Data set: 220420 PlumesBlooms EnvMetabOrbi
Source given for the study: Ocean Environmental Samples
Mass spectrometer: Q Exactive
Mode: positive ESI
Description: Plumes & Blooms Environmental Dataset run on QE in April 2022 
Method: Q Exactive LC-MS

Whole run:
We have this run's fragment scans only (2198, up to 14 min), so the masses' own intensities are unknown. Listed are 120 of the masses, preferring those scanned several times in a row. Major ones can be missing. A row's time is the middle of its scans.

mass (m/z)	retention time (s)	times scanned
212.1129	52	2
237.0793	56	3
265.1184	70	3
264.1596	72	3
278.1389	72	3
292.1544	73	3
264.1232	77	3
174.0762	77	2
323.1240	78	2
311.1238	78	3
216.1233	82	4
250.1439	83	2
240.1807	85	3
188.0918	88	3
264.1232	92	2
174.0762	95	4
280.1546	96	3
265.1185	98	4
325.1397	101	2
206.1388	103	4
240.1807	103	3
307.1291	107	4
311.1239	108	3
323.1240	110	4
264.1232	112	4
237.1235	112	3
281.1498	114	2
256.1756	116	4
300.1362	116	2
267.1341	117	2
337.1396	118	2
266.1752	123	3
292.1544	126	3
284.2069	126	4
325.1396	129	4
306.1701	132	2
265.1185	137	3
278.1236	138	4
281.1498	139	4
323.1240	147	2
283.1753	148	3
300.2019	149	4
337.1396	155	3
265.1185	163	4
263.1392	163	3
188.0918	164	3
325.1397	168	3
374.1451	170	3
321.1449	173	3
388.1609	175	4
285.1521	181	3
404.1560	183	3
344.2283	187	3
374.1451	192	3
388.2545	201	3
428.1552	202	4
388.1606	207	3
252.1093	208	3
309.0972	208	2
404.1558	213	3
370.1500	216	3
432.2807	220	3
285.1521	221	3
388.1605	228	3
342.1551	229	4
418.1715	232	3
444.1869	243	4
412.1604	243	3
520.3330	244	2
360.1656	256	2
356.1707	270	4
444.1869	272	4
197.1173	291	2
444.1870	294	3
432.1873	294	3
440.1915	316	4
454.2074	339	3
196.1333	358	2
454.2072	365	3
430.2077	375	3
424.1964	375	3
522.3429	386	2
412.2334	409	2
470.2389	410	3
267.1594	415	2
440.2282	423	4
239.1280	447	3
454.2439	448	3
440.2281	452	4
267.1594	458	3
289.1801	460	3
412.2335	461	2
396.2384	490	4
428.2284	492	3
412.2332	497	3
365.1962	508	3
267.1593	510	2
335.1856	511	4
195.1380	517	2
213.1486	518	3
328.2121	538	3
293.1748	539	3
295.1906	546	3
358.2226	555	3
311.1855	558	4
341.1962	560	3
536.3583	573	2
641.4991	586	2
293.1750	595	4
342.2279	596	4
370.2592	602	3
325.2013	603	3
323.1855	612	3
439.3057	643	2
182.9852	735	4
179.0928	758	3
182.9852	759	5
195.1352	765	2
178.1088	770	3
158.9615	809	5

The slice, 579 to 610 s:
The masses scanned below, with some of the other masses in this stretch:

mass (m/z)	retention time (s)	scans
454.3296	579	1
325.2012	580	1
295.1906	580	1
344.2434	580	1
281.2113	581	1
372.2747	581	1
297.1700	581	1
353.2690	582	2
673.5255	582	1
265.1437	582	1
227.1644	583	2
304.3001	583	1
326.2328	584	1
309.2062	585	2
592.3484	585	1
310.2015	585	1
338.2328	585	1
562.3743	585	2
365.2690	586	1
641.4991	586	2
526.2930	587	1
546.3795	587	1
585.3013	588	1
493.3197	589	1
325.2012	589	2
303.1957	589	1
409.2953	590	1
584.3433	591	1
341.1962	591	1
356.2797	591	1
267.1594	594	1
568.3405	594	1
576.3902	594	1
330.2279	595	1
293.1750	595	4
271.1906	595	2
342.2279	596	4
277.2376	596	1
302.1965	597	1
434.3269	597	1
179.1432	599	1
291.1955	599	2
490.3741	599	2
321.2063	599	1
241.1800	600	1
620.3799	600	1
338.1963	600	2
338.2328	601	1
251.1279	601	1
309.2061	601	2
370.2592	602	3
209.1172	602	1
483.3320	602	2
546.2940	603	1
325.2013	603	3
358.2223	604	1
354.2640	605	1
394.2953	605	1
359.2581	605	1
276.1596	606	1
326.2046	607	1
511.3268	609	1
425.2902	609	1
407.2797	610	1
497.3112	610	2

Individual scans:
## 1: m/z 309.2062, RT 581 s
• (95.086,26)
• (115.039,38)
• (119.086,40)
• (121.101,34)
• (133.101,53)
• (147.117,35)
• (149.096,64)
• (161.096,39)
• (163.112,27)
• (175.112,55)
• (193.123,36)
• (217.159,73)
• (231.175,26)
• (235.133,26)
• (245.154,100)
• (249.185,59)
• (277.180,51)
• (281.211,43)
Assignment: The ion is C18H29O4+. (p = 1.00).
Assigned peaks: 281.211 = C17H29O3+ (CO lost); 277.180 = C17H25O3+ (CH4O lost); 249.185 = C16H25O2+ (C2H4O2 lost); 245.154 = C16H21O2+; 235.133 = C14H19O3+ (C4H10O lost); 231.175 = C16H23O+ (C2H6O3 lost); 217.159 = C15H21O+ (C3H8O3 lost); 193.123 = C12H17O2+; 175.112 = C12H15O+; 163.112 = C11H15O+; 161.096 = C11H13O+; 149.096 = C10H13O+; 147.117 = C11H15+; 121.101 = C9H13+; 119.086 = C9H11+; 115.039 = C5H7O3+; 95.086 = C7H11+

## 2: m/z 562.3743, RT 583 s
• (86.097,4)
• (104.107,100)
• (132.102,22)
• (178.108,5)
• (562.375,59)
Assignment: [M+H]+ of C32H51NO7; a weak lead is LDGCC 22:6, CCC=CCC=CCC=CCC=CCC=CCC=CCCC(=O)OCC(O)COC(OCC[N+](C)(C)C)C(=O)[O-] or something close to it. (p = 0.67).
Assigned peaks: 562.375 = C32H52NO7+ (precursor); 178.108 = C7H16NO4+; 132.102 = C6H14NO2+; 104.107 = C5H14NO+; 86.097 = C5H12N+

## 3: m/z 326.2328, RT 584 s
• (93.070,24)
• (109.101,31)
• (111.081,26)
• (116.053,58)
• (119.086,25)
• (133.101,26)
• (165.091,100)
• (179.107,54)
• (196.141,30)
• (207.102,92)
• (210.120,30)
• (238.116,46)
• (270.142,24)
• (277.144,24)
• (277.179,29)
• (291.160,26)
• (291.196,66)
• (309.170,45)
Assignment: Ion C18H32NO4+, likely [M+NH4]+ of C18H28O4; structure open. (p = 0.96).
Assigned peaks: 291.196 = C18H27O3+ (H2O + NH3 lost); 277.179 = C17H25O3+; 179.107 = C11H15O2+; 165.091 = C10H13O2+; 119.086 = C9H11+; 111.081 = C7H11O+; 109.101 = C8H13+; 93.070 = C7H9+

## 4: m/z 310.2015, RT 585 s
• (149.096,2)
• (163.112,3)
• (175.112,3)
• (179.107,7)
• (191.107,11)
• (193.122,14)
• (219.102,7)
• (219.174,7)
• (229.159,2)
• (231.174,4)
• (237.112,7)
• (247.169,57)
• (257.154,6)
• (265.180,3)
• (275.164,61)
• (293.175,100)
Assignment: The ion is C17H28NO4+. (p = 1.00).
Assigned peaks: 293.175 = C17H25O4+ (NH3 lost); 275.164 = C17H23O3+ (H2O + NH3 lost); 257.154 = C17H21O2+ (2 H2O + NH3 lost); 247.169 = C16H23O2+ (CH5NO2 lost); 237.112 = C13H17O4+ (C4H11N lost); 219.174 = C15H23O+ (C2H5NO3 lost); 193.122 = C12H17O2+; 191.107 = C12H15O2+; 179.107 = C11H15O2+

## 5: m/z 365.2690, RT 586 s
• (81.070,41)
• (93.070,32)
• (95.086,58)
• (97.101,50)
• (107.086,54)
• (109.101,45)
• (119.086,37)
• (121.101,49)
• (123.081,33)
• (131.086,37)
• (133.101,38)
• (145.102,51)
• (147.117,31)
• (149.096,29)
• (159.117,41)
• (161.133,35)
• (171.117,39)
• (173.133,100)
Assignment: Ion C22H37O4+, likely [M+H]+ of C22H36O4; structure open. (p = 0.90).
Assigned peaks: 173.133 = C13H17+; 171.117 = C13H15+; 161.133 = C12H17+; 159.117 = C12H15+; 149.096 = C10H13O+; 147.117 = C11H15+; 131.086 = C10H11+; 123.081 = C8H11O+; 121.101 = C9H13+; 119.086 = C9H11+; 109.101 = C8H13+; 107.086 = C8H11+; 97.101 = C7H13+; 95.086 = C7H11+; 93.070 = C7H9+; 81.070 = C6H9+

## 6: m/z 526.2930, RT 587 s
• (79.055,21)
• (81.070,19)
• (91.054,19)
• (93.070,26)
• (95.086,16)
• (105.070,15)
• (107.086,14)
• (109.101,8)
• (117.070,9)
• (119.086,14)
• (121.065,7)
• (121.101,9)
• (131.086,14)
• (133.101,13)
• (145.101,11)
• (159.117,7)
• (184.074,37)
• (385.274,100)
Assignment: The ion is C27H45NO7P+. (p = 0.99).
Assigned peaks: 385.274 = C25H37O3+; 184.074 = C5H15NO4P+; 159.117 = C12H15+; 131.086 = C10H11+; 121.101 = C9H13+; 121.065 = C8H9O+; 119.086 = C9H11+; 117.070 = C9H9+; 109.101 = C8H13+; 107.086 = C8H11+; 105.070 = C8H9+; 95.086 = C7H11+; 93.070 = C7H9+; 91.054 = C7H7+; 81.070 = C6H9+; 79.055 = C6H7+

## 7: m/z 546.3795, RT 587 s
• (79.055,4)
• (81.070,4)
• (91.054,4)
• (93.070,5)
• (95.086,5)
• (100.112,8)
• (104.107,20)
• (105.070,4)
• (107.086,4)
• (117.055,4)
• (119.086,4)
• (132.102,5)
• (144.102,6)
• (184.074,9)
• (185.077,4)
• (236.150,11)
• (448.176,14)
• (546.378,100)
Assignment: LDGTS 22:6, C32H51NO6, [M+H]+; lyso-DGTS or lyso-DGTA betaine lipid by its class-specific fragments.
Assigned peaks: 546.378 = C32H52NO6+ (precursor); 236.150 = C10H22NO5+; 144.102 = C7H14NO2+; 132.102 = C6H14NO2+; 119.086 = C9H11+; 117.055 = C5H9O3+; 107.086 = C8H11+; 105.070 = C8H9+; 100.112 = C6H14N+; 95.086 = C7H11+; 93.070 = C7H9+; 91.054 = C7H7+; 81.070 = C6H9+; 79.055 = C6H7+

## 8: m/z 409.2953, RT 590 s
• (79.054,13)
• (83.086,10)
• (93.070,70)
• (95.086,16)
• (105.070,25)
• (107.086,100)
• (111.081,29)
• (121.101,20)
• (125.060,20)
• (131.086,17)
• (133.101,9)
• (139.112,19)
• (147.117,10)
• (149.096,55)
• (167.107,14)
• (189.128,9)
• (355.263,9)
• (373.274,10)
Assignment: The ion is C24H41O5+. (p = 1.00).
Assigned peaks: 373.274 = C24H37O3+ (2 H2O lost); 355.263 = C24H35O2+ (3 H2O lost); 189.128 = C13H17O+; 167.107 = C10H15O2+; 149.096 = C10H13O+; 147.117 = C11H15+; 139.112 = C9H15O+; 131.086 = C10H11+; 125.060 = C7H9O2+; 121.101 = C9H13+; 111.081 = C7H11O+; 107.086 = C8H11+; 105.070 = C8H9+; 95.086 = C7H11+; 93.070 = C7H9+; 83.086 = C6H11+; 79.054 = C6H7+

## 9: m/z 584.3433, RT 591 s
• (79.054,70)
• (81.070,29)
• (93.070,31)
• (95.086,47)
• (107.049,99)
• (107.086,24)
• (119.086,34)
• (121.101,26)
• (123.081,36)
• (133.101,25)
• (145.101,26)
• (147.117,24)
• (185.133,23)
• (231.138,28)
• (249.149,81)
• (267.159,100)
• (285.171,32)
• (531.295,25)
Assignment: Ion C30H50NO10+, likely [M+NH4]+ of C30H46O10; structure open. (p = 0.97).
Assigned peaks: 531.295 = C30H43O8+ (2 H2O + NH3 lost); 285.171 = C15H25O5+; 267.159 = C15H23O4+; 249.149 = C15H21O3+; 231.138 = C15H19O2+; 185.133 = C14H17+; 147.117 = C11H15+; 123.081 = C8H11O+; 121.101 = C9H13+; 119.086 = C9H11+; 107.086 = C8H11+; 107.049 = C7H7O+; 95.086 = C7H11+; 93.070 = C7H9+; 81.070 = C6H9+; 79.054 = C6H7+

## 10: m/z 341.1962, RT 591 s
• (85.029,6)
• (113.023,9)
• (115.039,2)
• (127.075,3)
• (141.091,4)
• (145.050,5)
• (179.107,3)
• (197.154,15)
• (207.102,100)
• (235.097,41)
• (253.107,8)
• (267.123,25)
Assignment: Ion C18H29O6+, likely [M+H]+ of C18H28O6; structure open. (p = 0.90).
Assigned peaks: 267.123 = C14H19O5+ (C4H10O lost); 253.107 = C13H17O5+ (C5H12O lost); 207.102 = C12H15O3+; 197.154 = C12H21O2+; 145.050 = C6H9O4+; 113.023 = C5H5O3+; 85.029 = C4H5O2+

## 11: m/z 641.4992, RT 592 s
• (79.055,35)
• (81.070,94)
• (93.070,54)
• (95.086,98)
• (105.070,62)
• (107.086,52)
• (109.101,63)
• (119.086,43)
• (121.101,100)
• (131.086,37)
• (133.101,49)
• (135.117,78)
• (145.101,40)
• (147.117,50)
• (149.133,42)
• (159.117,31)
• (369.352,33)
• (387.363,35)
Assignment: Ion C37H69O8+, likely [M+H]+ of C37H68O8; structure open. (p = 0.89).
Assigned peaks: 387.363 = C27H47O+; 159.117 = C12H15+; 149.133 = C11H17+; 147.117 = C11H15+; 135.117 = C10H15+; 131.086 = C10H11+; 121.101 = C9H13+; 119.086 = C9H11+; 109.101 = C8H13+; 107.086 = C8H11+; 105.070 = C8H9+; 95.086 = C7H11+; 93.070 = C7H9+; 81.070 = C6H9+; 79.055 = C6H7+

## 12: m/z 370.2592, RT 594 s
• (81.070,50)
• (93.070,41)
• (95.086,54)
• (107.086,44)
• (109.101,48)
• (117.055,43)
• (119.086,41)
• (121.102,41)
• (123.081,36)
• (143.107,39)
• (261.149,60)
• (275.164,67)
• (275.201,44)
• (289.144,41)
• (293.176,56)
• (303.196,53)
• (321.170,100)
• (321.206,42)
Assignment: Ion C20H36NO5+, likely [M+NH4]+ of C20H32O5; structure open. (p = 0.90).
Assigned peaks: 321.206 = C19H29O4+; 303.196 = C19H27O3+; 275.201 = C18H27O2+; 275.164 = C17H23O3+; 143.107 = C8H15O2+; 123.081 = C8H11O+; 121.102 = C9H13+; 119.086 = C9H11+; 117.055 = C5H9O3+; 109.101 = C8H13+; 107.086 = C8H11+; 95.086 = C7H11+; 93.070 = C7H9+; 81.070 = C6H9+

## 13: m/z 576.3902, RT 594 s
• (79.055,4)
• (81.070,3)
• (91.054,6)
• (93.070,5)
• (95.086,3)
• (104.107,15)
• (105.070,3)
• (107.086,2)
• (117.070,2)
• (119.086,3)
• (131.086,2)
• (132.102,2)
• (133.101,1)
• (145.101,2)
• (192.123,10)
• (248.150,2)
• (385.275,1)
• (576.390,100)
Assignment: The ion is C33H54NO7+. (p = 0.99).
Assigned peaks: 576.390 = C33H54NO7+ (precursor); 385.275 = C25H37O3+; 248.150 = C11H22NO5+; 192.123 = C8H18NO4+; 132.102 = C6H14NO2+; 131.086 = C10H11+; 119.086 = C9H11+; 117.070 = C9H9+; 107.086 = C8H11+; 105.070 = C8H9+; 104.107 = C5H14NO+; 95.086 = C7H11+; 93.070 = C7H9+; 91.054 = C7H7+; 81.070 = C6H9+; 79.055 = C6H7+

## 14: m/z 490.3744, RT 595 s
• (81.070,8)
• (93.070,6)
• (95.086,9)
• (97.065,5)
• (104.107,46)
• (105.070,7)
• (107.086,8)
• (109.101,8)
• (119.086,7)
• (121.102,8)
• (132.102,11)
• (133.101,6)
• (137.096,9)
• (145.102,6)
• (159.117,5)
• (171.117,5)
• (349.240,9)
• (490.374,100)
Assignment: [M+H]+ of C26H51NO7; a weak lead is LDGCC 16:0, CCCCCCCCCCCCCCCC(=O)OCC(O)COC(OCC[N+](C)(C)C)C(=O)[O-] or something close to it. A better scan would help confirm this. (p = 0.64).
Assigned peaks: 490.374 = C26H52NO7+ (precursor); 171.117 = C13H15+; 159.117 = C12H15+; 137.096 = C9H13O+; 132.102 = C6H14NO2+; 121.102 = C9H13+; 119.086 = C9H11+; 109.101 = C8H13+; 107.086 = C8H11+; 105.070 = C8H9+; 104.107 = C5H14NO+; 97.065 = C6H9O+; 95.086 = C7H11+; 93.070 = C7H9+; 81.070 = C6H9+

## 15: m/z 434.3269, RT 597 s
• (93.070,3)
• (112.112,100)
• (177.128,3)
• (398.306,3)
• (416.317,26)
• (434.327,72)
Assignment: The ion is C26H44NO4+. (p = 1.00).
Assigned peaks: 434.327 = C26H44NO4+ (precursor); 416.317 = C26H42NO3+ (H2O lost); 112.112 = C7H14N+

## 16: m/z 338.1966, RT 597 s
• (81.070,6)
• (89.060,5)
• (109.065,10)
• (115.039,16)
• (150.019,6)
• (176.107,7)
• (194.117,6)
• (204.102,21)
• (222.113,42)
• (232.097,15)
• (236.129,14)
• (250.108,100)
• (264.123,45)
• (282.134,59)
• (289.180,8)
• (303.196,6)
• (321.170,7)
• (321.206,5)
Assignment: Ion C18H28NO5+, likely [M+H]+ of C18H27NO5; structure open. (p = 0.85).
Assigned peaks: 321.170 = C18H25O5+ (NH3 lost); 282.134 = C14H20NO5+ (C4H8 lost); 264.123 = C14H18NO4+ (C4H10O lost); 250.108 = C13H16NO4+ (C5H12O lost); 236.129 = C13H18NO3+; 222.113 = C12H16NO3+; 204.102 = C12H14NO2+; 194.117 = C11H16NO2+; 176.107 = C11H14NO+; 150.019 = C7H4NO3+; 115.039 = C5H7O3+; 109.065 = C7H9O+; 81.070 = C6H9+

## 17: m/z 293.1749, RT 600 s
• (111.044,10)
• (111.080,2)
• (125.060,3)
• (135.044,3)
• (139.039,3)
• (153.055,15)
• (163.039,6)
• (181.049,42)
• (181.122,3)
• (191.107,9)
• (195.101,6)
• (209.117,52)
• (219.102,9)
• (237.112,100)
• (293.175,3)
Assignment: Ion C17H25O4+, likely [M+H]+ of C17H24O4; structure open. (p = 0.84).
Assigned peaks: 293.175 = C17H25O4+ (precursor); 237.112 = C13H17O4+ (C4H8 lost); 219.102 = C13H15O3+ (C4H10O lost); 209.117 = C12H17O3+ (C5H8O lost); 195.101 = C11H15O3+ (C6H10O lost); 191.107 = C12H15O2+; 181.049 = C9H9O4+; 163.039 = C9H7O3+; 153.055 = C8H9O3+; 111.044 = C6H7O2+

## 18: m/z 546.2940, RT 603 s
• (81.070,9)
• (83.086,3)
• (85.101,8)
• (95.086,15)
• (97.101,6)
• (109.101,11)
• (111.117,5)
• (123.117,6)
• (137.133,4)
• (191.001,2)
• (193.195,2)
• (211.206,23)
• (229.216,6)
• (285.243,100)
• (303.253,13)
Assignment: A weak lead: SQMG 14:0, C23H44O11S, [M+NH4]+. (p = 0.67).
Assigned peaks: 303.253 = C17H35O4+; 285.243 = C17H33O3+; 229.216 = C14H29O2+; 211.206 = C14H27O+; 123.117 = C9H15+; 111.117 = C8H15+; 109.101 = C8H13+; 97.101 = C7H13+; 95.086 = C7H11+; 85.101 = C6H13+; 81.070 = C6H9+

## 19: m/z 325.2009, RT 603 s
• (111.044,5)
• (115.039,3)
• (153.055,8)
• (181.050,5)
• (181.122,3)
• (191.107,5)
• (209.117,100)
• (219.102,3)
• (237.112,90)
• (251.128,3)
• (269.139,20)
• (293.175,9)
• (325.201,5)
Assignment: Ion C18H29O5+, likely [M+H]+ of C18H28O5; structure open. (p = 0.84).
Assigned peaks: 325.201 = C18H29O5+ (precursor); 293.175 = C17H25O4+ (CH4O lost); 269.139 = C14H21O5+ (C4H8 lost); 237.112 = C13H17O4+ (C5H12O lost); 209.117 = C12H17O3+; 191.107 = C12H15O2+; 181.050 = C9H9O4+; 153.055 = C8H9O3+; 111.044 = C6H7O2+

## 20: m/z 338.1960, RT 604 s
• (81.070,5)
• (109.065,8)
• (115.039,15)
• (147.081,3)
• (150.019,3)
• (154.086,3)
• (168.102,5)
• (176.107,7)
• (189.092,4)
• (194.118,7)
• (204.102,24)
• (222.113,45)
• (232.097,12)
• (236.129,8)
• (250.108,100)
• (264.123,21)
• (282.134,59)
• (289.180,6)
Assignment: Ion C18H28NO5+, likely [M+H]+ of C18H27NO5; structure open. (p = 0.87).
Assigned peaks: 282.134 = C14H20NO5+ (C4H8 lost); 264.123 = C14H18NO4+ (C4H10O lost); 250.108 = C13H16NO4+ (C5H12O lost); 236.129 = C13H18NO3+; 222.113 = C12H16NO3+; 204.102 = C12H14NO2+; 194.118 = C11H16NO2+; 176.107 = C11H14NO+; 168.102 = C9H14NO2+; 115.039 = C5H7O3+; 109.065 = C7H9O+; 81.070 = C6H9+

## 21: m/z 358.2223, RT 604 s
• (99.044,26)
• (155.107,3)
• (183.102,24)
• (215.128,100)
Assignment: The ion is C18H32NO6+. A better scan would help confirm this. (p = 0.90).
Assigned peaks: 215.128 = C11H19O4+; 183.102 = C10H15O3+; 99.044 = C5H7O2+

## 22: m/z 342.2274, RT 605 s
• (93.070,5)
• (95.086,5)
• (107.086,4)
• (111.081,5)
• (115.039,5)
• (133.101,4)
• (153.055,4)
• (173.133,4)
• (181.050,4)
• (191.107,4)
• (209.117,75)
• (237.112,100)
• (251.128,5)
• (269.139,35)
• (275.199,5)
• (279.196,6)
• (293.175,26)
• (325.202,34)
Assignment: Ion C18H32NO5+, likely [M+NH4]+ of C18H28O5; structure open. (p = 0.92).
Assigned peaks: 325.202 = C18H29O5+ (NH3 lost); 293.175 = C17H25O4+; 279.196 = C17H27O3+ (CH5NO2 lost); 269.139 = C14H21O5+ (C4H11N lost); 209.117 = C12H17O3+; 181.050 = C9H9O4+; 153.055 = C8H9O3+; 115.039 = C5H7O3+; 111.081 = C7H11O+; 107.086 = C8H11+; 95.086 = C7H11+; 93.070 = C7H9+

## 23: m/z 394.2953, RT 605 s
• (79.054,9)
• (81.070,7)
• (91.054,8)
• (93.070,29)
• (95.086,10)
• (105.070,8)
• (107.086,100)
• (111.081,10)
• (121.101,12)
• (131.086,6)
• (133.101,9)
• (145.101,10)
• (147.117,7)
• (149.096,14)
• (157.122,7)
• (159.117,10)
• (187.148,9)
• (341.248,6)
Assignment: The ion is C23H40NO4+. (p = 1.00).
Assigned peaks: 341.248 = C23H33O2+ (2 H2O + NH3 lost); 187.148 = C14H19+; 159.117 = C12H15+; 157.122 = C9H17O2+; 149.096 = C10H13O+; 147.117 = C11H15+; 131.086 = C10H11+; 121.101 = C9H13+; 111.081 = C7H11O+; 107.086 = C8H11+; 105.070 = C8H9+; 95.086 = C7H11+; 93.070 = C7H9+; 91.054 = C7H7+; 81.070 = C6H9+; 79.054 = C6H7+

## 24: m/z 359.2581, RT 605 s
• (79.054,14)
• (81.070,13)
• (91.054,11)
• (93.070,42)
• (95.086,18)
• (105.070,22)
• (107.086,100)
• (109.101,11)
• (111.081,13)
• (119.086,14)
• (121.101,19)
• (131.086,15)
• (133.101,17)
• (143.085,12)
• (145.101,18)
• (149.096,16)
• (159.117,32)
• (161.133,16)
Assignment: The ion is C23H35O3+. (p = 1.00).
Assigned peaks: 161.133 = C12H17+; 159.117 = C12H15+; 149.096 = C10H13O+; 143.085 = C11H11+; 131.086 = C10H11+; 121.101 = C9H13+; 119.086 = C9H11+; 111.081 = C7H11O+; 109.101 = C8H13+; 107.086 = C8H11+; 105.070 = C8H9+; 95.086 = C7H11+; 93.070 = C7H9+; 91.054 = C7H7+; 81.070 = C6H9+; 79.054 = C6H7+

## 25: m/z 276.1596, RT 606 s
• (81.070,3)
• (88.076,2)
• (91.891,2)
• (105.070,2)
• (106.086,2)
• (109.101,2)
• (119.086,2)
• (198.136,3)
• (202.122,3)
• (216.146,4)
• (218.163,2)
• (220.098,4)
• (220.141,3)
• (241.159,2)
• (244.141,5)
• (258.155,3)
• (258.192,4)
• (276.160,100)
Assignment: Best ion formula, uncertain: C16H22NO3+.

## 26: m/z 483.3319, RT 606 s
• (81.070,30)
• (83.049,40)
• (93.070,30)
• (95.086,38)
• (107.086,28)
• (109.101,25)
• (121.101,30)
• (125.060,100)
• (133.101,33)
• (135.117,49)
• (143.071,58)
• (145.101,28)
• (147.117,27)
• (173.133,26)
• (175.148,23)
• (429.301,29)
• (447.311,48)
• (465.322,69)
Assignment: The ion is C27H47O7+. (p = 0.99).
Assigned peaks: 465.322 = C27H45O6+ (H2O lost); 447.311 = C27H43O5+ (2 H2O lost); 429.301 = C27H41O4+ (3 H2O lost); 175.148 = C13H19+; 173.133 = C13H17+; 147.117 = C11H15+; 143.071 = C7H11O3+; 135.117 = C10H15+; 125.060 = C7H9O2+; 121.101 = C9H13+; 109.101 = C8H13+; 107.086 = C8H11+; 95.086 = C7H11+; 93.070 = C7H9+; 83.049 = C5H7O+; 81.070 = C6H9+

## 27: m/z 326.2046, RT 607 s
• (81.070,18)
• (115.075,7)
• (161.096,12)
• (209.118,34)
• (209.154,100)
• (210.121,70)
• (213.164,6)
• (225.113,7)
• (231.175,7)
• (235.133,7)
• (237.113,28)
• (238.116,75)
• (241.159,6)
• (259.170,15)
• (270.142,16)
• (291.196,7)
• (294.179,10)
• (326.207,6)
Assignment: Best ion formula, uncertain: C18H29O5+. What was isolated is the M+1 isotope of that ion. (p = 0.73)

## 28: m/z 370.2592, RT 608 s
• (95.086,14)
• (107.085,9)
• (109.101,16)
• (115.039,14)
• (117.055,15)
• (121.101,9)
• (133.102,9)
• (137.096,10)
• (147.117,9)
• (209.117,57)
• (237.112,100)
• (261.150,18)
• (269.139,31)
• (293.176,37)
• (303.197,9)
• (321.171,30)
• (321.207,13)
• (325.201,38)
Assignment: Ion C20H36NO5+, likely [M+NH4]+ of C20H32O5; structure open. A better scan would help confirm this. (p = 0.80).
Assigned peaks: 325.201 = C18H29O5+ (C2H7N lost); 321.207 = C19H29O4+; 303.197 = C19H27O3+; 293.176 = C17H25O4+; 269.139 = C14H21O5+; 209.117 = C12H17O3+; 147.117 = C11H15+; 137.096 = C9H13O+; 121.101 = C9H13+; 117.055 = C5H9O3+; 115.039 = C5H7O3+; 109.101 = C8H13+; 107.085 = C8H11+; 95.086 = C7H11+

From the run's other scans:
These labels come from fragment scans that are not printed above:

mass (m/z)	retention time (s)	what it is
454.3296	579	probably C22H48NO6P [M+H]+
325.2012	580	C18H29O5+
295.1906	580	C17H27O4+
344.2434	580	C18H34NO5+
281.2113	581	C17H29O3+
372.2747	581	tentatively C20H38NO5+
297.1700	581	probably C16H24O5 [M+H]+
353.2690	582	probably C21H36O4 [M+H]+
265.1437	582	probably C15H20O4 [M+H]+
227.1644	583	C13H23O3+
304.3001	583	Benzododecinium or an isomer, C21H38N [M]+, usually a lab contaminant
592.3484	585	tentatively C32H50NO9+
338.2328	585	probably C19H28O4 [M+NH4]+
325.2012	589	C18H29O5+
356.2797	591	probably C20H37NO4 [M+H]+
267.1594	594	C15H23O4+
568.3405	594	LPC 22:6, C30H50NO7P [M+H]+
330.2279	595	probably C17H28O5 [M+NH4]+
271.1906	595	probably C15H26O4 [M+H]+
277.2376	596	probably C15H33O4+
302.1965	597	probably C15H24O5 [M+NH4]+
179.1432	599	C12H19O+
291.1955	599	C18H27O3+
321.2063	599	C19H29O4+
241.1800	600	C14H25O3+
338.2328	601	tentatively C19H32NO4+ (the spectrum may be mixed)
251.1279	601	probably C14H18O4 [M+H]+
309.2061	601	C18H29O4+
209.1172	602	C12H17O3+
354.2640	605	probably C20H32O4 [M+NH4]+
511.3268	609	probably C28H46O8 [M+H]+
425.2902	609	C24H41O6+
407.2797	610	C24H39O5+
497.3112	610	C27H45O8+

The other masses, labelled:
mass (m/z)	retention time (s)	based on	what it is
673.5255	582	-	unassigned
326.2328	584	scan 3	probably C18H28O4 [M+NH4]+
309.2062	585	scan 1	C18H29O4+
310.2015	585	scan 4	C17H28NO4+
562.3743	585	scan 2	tentatively LDGCC 22:6 or an isomer, C32H51NO7 [M+H]+
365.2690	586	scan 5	probably C22H36O4 [M+H]+
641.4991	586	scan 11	probably C37H68O8 [M+H]+
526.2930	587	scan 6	C27H45NO7P+
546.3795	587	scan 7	LDGTS 22:6, C32H51NO6 [M+H]+
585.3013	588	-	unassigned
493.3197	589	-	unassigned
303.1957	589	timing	probably [M+H-H2O]+ of the molecule that gives 338.2328 (C19H28O4)
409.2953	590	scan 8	C24H41O5+
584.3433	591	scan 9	probably C30H46O10 [M+NH4]+
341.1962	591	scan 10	probably C18H28O6 [M+H]+
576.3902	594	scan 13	C33H54NO7+
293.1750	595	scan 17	probably C17H24O4 [M+H]+
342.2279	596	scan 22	probably C18H28O5 [M+NH4]+
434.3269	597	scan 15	C26H44NO4+
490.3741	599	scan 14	tentatively LDGCC 16:0 or an isomer, C26H51NO7 [M+H]+
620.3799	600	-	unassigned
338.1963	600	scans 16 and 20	probably C18H27NO5 [M+H]+
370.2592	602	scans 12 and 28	probably C20H32O5 [M+NH4]+
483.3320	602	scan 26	C27H47O7+
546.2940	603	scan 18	tentatively SQMG 14:0, C23H44O11S [M+NH4]+
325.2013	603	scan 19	probably C18H28O5 [M+H]+
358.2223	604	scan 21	probably C18H32NO6+
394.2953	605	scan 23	C23H40NO4+
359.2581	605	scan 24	C23H35O3+
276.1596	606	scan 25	tentatively C16H22NO3+
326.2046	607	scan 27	perhaps an isotope peak of C18H29O5+

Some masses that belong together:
- At 585 s, 2 masses probably come from one molecule, C19H28O4: 338.2328 [M+NH4]+ and 303.1957 [M+H-H2O]+.